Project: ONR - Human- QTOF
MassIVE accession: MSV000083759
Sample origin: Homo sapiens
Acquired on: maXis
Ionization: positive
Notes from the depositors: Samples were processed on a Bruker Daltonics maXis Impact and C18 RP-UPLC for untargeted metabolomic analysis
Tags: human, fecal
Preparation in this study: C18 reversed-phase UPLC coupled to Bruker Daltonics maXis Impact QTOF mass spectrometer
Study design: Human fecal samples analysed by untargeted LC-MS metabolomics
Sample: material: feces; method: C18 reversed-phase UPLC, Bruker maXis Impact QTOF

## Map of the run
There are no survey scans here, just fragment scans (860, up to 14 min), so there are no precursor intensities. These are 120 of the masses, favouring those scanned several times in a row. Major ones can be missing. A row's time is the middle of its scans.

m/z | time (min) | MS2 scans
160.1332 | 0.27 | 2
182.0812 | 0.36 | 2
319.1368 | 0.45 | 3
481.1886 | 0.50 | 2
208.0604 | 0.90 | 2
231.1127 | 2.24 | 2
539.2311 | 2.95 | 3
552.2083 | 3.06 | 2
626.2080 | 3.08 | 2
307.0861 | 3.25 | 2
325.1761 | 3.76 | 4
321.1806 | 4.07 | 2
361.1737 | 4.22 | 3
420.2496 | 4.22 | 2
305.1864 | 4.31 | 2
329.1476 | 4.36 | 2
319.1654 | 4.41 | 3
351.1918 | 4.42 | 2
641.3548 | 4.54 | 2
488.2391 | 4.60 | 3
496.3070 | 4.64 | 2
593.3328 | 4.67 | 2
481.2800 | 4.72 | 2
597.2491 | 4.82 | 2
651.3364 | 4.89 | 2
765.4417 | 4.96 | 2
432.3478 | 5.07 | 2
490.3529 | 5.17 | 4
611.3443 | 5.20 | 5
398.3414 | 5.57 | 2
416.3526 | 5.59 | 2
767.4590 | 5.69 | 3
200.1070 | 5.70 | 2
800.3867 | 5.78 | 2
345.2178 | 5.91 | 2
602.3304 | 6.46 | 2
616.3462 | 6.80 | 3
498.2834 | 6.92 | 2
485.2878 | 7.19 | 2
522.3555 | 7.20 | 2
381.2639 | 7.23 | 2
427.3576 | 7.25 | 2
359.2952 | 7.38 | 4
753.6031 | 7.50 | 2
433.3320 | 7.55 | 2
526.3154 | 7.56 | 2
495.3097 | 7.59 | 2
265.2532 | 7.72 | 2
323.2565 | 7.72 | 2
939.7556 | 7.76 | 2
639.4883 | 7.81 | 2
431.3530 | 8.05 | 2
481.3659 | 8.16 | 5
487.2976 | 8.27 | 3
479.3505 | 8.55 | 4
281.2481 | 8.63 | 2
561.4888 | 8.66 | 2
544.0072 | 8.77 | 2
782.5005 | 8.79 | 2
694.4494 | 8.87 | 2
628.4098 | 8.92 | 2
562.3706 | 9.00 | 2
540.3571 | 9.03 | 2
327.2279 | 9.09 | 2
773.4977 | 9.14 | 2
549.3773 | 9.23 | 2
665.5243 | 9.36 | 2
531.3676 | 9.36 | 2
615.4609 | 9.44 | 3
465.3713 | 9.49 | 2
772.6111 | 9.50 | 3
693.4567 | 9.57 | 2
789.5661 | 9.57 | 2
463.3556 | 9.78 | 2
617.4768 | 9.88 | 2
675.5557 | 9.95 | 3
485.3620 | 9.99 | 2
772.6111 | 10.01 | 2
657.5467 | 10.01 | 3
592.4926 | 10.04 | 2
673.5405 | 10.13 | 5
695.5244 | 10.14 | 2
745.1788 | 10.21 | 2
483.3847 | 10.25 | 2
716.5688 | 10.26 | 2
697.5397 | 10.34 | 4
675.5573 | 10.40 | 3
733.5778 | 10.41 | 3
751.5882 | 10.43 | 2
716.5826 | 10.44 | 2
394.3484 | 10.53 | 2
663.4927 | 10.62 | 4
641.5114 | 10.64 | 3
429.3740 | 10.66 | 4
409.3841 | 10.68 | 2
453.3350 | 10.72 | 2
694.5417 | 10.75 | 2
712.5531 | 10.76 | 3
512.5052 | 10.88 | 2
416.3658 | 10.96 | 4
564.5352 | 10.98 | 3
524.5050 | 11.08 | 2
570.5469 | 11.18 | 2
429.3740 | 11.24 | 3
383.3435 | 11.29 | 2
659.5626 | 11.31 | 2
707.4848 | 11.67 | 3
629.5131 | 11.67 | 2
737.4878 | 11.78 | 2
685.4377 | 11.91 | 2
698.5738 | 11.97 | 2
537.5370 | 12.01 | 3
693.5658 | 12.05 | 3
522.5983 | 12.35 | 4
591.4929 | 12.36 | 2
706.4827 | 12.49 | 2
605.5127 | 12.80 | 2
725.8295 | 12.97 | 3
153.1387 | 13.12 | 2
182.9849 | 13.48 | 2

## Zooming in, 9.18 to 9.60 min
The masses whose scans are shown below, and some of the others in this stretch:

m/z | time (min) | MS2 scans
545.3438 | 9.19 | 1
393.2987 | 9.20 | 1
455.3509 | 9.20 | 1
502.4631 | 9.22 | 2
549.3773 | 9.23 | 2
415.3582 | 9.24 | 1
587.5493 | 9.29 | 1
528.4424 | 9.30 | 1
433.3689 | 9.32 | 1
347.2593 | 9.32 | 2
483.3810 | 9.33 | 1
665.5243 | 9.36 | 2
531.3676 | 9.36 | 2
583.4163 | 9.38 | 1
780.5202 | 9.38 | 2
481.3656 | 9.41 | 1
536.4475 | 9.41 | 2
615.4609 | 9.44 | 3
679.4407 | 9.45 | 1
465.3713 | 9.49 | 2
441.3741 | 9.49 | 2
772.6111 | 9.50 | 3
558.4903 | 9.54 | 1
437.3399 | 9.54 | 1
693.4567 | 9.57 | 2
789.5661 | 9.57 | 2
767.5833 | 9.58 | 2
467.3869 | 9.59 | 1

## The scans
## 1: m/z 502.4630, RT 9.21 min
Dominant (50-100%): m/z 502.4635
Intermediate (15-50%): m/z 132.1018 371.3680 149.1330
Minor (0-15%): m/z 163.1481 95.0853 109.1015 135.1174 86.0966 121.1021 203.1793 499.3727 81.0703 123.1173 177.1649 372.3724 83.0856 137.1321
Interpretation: Likely CC(C)CCCC(C)C1CCC2C3CCC4CC(NC(CC(C)C)C(=O)O)CCC4(C)C3CCC12C or a close isomer (C33H59NO2, [M+H]+). Confidence 0.78. Likely class: Steroids and steroid derivatives.

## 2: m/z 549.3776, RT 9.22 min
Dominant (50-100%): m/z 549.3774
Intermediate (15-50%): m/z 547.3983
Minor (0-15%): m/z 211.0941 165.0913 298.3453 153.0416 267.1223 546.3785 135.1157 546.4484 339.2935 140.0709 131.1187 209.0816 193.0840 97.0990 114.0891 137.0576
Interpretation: Fragments with one fitting formula: 140.0709 C7H10NO2+, 131.1187 C6H15N2O+.

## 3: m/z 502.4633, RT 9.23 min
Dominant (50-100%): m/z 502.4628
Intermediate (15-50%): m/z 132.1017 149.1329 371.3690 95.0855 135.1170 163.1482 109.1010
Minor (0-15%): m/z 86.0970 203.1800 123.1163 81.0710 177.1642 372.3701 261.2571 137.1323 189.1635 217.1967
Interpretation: Likely CC(C)CCCC(C)C1CCC2C3CCC4CC(NC(CC(C)C)C(=O)O)CCC4(C)C3CCC12C or a close isomer (C33H59NO2, [M+H]+). Confidence 0.78. Likely class: Steroids and steroid derivatives.

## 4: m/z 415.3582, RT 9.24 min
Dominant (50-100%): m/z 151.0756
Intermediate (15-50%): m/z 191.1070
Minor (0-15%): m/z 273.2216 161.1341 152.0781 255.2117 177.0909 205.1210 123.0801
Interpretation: Fragments: 273.2216 C19H29O+, 255.2117 C19H27+, 191.1070 C12H15O2+, 151.0756 C9H11O2+. Tentative composition C28H47O2+. Confidence 0.87. Likely class: Prenol lipids.
Structure candidates for C28H46O2 [M+H]+, most likely first: CC(C)=CCCC(C)CCCC(C)CCCC1(C)CCc2cc(O)c(C)c(C)c2O1: 24% | CC(C)=CCCC(C)CCCC(C)CCCC1(C)CCc2c(C)c(O)cc(C)c2O1: 13% | something else: 63%

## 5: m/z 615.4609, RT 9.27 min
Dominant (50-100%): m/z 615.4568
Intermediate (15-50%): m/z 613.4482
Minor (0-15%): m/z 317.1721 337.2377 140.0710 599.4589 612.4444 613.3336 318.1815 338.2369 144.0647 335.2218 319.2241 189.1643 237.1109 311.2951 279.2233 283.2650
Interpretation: Tentative composition C36H64NaO6+. A better scan would help confirm this.

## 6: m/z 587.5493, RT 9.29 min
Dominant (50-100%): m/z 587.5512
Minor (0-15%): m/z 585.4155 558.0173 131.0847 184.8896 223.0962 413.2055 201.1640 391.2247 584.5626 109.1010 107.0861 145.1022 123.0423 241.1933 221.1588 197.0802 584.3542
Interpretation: Tentative composition C36H72N2NaO2+. This ion alone may not settle the call.

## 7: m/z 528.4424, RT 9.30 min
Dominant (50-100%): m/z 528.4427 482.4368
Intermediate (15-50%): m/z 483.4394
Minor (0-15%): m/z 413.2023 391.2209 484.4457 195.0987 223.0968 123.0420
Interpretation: Precursor loses CH2O2 to 482.4368. Tentative composition C34H58NO3+. Confidence 0.56.

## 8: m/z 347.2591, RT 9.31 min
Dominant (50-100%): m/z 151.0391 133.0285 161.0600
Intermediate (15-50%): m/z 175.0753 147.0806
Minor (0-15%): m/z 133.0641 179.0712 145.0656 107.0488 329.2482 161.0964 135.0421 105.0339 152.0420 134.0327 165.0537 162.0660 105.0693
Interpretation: Level 3: C22H34O3 | [M+H]+ | Ginkgolic acid or isomer | CCCCCCC=CCCCCCCCc1cccc(O)c1C(=O)O Branching and double-bond position are not determined by this spectrum. Class: Benzene and substituted derivatives.

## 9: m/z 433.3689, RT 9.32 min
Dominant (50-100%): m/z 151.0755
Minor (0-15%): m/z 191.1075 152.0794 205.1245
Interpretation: C28H49O3+; most likely C28H48O3 as [M+H]+. No structure assigned. Confidence 0.96. Likely class: Prenol lipids.

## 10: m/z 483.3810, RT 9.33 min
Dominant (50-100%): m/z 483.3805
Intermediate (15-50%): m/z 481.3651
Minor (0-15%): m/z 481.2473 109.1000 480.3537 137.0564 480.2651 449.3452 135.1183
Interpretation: Ranked ion formulas (unconfirmed): C27H51N2O5+, score 0.10.

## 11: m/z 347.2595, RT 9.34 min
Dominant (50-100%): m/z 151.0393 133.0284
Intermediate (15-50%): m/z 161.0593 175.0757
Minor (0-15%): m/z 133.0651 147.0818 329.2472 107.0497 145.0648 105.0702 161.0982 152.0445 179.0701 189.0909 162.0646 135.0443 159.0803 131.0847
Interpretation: Tentative: Ginkgolic acid (C22H34O3, [M+H]+), CCCCCCC=CCCCCCCCc1cccc(O)c1C(=O)O, or a close isomer. Chain, branch and double-bond positions are not determined. (Benzenoids > Benzene and substituted derivatives)

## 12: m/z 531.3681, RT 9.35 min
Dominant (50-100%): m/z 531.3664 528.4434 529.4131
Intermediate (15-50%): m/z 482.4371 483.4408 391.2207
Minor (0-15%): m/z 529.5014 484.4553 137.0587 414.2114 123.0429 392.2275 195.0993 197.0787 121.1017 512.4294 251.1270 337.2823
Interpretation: Fragments with one fitting formula: 121.1017 C9H13+.

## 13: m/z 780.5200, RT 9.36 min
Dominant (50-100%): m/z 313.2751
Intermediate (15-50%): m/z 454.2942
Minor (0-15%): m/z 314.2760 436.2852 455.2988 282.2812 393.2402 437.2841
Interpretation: Tentatively the lipid PE 38:6;O (C43H74NO9P, [M+H]+). Confidence 0.62.

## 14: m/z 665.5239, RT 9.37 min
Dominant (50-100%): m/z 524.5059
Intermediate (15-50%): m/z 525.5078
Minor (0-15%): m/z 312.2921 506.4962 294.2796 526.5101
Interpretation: Assigned ions: 524.5059 C33H66NO3+, 506.4962 C33H64NO2+. C35H74N2O7P+; most likely C35H73N2O7P as [M+H]+. No structure assigned. Confidence 0.99. Likely class: Organic phosphoric acids and derivatives.

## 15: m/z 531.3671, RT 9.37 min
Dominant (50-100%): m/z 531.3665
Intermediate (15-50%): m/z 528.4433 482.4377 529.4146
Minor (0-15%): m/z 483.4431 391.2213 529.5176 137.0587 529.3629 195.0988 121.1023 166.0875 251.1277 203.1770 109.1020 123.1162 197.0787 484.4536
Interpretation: Fragments with one fitting formula: 109.1020 C8H13+.

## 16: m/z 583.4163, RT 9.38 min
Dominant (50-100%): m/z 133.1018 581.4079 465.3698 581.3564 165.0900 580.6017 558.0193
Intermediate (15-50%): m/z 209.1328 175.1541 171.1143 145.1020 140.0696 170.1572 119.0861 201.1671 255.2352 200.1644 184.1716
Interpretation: Tentative composition C40H55O3+.

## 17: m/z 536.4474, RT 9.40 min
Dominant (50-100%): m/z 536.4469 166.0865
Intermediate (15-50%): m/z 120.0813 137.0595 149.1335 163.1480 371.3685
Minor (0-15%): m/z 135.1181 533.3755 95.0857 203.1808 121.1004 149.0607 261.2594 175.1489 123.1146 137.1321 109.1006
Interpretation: Level 3: C36H57NO2 | [M+H]+ | CC(C)CCCC(C)C1CCC2C3CCC4CC(NC(Cc5ccccc5)C(=O)O)CCC4(C)C3CCC12C or isomer

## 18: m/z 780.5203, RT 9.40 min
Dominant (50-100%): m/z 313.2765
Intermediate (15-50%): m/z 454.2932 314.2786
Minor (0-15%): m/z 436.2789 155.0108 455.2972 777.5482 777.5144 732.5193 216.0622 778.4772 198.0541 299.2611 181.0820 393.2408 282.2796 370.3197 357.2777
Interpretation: Assigned ions: 454.2932 C21H45NO7P+, 393.2408 C19H38O6P+, 282.2796 C18H36NO+, 155.0108 C3H8O5P+. Tentatively the lipid PE 38:6;O (C43H74NO9P, [M+H]+). Confidence 0.61.

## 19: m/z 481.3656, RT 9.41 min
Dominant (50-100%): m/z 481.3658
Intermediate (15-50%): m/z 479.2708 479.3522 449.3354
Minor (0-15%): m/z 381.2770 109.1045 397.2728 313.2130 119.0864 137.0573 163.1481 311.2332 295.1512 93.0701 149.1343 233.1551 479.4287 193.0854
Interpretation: Tentative composition C30H50NaO3+. This ion alone may not settle the call.

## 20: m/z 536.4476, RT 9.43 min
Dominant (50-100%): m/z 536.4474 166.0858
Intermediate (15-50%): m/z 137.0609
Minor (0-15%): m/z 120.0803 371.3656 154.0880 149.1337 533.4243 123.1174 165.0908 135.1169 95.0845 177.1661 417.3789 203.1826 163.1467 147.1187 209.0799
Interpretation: Peaks explained: 166.0858 C9H12NO2+, 165.0908 C10H13O2+, 123.1174 C9H15+, 120.0803 C8H10N+. C36H58NO2+; most likely C36H57NO2 as [M+H]+. No structure assigned.

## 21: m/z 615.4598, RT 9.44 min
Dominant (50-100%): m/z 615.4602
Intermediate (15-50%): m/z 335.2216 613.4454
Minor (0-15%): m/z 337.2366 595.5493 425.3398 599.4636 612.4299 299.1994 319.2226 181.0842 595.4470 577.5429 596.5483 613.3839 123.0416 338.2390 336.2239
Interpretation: Assigned ions: 425.3398 C27H46NaO2+, 335.2216 C20H31O4+, 299.1994 C18H28NaO2+, 181.0842 C8H14NaO3+. Tentative composition C36H64NaO6+.

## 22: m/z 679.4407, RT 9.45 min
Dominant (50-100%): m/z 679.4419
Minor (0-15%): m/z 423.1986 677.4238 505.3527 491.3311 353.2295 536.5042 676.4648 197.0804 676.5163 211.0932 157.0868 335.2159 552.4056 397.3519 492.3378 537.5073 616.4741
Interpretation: Ion formula C36H64NaO10+; adduct and structure open. A better scan would help confirm this.

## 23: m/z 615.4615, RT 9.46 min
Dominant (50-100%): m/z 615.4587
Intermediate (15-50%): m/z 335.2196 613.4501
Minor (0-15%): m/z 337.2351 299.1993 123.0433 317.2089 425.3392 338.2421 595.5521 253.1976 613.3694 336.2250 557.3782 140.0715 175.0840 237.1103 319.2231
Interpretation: Assigned ions: 337.2351 C18H34NaO4+, 335.2196 C18H32NaO4+. Tentative composition C36H64NaO6+. Confidence 0.80.

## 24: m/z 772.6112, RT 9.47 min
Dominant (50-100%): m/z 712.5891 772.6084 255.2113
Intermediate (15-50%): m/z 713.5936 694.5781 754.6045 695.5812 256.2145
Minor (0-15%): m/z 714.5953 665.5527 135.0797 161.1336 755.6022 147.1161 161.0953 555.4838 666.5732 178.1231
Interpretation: Precursor loses C2H4O2 to 712.5891.

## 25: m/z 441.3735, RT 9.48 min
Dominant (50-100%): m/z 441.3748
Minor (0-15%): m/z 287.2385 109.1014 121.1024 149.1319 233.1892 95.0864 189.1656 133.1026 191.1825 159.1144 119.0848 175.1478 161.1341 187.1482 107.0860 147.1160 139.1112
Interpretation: Tentative composition C30H49O2+. A better scan would help confirm this.

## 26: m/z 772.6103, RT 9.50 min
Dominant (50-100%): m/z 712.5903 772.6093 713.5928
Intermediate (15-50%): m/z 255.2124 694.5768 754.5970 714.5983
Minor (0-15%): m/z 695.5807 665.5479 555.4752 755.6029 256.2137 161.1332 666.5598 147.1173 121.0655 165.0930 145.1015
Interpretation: Precursor loses H2O to 754.5970, C2H4O2 to 712.5903. Fragments with one fitting formula: 161.1332 C12H17+.

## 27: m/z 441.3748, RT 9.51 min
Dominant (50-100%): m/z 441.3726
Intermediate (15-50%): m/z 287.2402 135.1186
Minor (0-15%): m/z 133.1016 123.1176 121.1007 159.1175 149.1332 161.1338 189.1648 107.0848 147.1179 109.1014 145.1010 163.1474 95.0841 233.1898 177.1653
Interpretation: Ion formula C30H49O2+; adduct and structure open. Confidence 0.95. Likely class: Prenol lipids.

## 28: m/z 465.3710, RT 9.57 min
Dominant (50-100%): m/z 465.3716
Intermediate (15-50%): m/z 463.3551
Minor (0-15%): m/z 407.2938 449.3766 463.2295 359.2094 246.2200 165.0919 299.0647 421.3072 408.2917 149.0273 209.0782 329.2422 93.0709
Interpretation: Fragments: 421.3072 C27H42NaO2+, 407.2938 C26H40NaO2+, 165.0919 C10H13O2+. Tentative composition C30H50NaO2+.

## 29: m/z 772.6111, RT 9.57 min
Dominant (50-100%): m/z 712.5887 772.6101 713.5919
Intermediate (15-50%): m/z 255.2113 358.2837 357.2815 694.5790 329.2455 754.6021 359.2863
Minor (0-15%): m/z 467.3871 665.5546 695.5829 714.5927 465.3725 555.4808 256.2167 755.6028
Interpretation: Precursor loses H2O to 754.6021, C2H4O2 to 712.5887.

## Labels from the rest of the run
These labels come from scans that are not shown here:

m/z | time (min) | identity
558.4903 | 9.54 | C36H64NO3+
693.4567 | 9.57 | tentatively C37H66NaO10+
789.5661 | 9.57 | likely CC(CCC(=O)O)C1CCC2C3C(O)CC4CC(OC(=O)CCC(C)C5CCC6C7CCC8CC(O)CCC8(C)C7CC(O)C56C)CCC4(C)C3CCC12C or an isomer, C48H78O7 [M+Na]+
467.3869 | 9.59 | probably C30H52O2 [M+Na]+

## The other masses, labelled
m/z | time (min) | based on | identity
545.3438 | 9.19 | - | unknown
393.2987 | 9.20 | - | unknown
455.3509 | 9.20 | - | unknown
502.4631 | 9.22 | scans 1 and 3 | likely CC(C)CCCC(C)C1CCC2C3CCC4CC(NC(CC(C)C)C(=O)O)CCC4(C)C3CCC12C or an isomer, C33H59NO2 [M+H]+
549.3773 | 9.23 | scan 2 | unknown
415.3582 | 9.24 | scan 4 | tentatively C28H47O2+
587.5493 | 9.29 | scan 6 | tentatively C36H72N2NaO2+
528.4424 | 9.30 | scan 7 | tentatively C34H58NO3+
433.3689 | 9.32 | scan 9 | probably C28H48O3 [M+H]+
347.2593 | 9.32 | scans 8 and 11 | tentatively Ginkgolic acid or an isomer, C22H34O3 [M+H]+
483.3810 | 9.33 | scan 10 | unknown
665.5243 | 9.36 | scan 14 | probably C35H73N2O7P [M+H]+
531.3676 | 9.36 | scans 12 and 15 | unknown
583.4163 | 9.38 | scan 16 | tentatively C40H55O3+
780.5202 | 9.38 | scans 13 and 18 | tentatively PE 38:6;O, C43H74NO9P [M+H]+
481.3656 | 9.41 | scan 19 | tentatively C30H50NaO3+
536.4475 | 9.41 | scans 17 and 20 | tentatively CC(C)CCCC(C)C1CCC2C3CCC4CC(NC(Cc5ccccc5)C(=O)O)CCC4(C)C3CCC12C or an isomer, C36H57NO2 [M+H]+
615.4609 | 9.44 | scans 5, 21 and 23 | tentatively C36H64NaO6+
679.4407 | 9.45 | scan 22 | probably C36H64NaO10+
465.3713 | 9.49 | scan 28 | tentatively C30H50NaO2+
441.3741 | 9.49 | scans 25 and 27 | tentatively C30H49O2+
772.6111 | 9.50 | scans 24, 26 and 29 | unknown
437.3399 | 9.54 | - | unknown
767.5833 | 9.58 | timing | probably [M+H]+ of the molecule that gives 789.5661 (C48H78O7)

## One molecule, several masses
- At 9.57 min, 2 masses probably come from one molecule, likely CC(CCC(=O)O)C1CCC2C3C(O)CC4CC(OC(=O)CCC(C)C5CCC6C7CCC8CC(O)CCC8(C)C7CC(O)C56C)CCC4(C)C3CCC12C or an isomer (C48H78O7): 789.5661 [M+Na]+ and 767.5833 [M+H]+.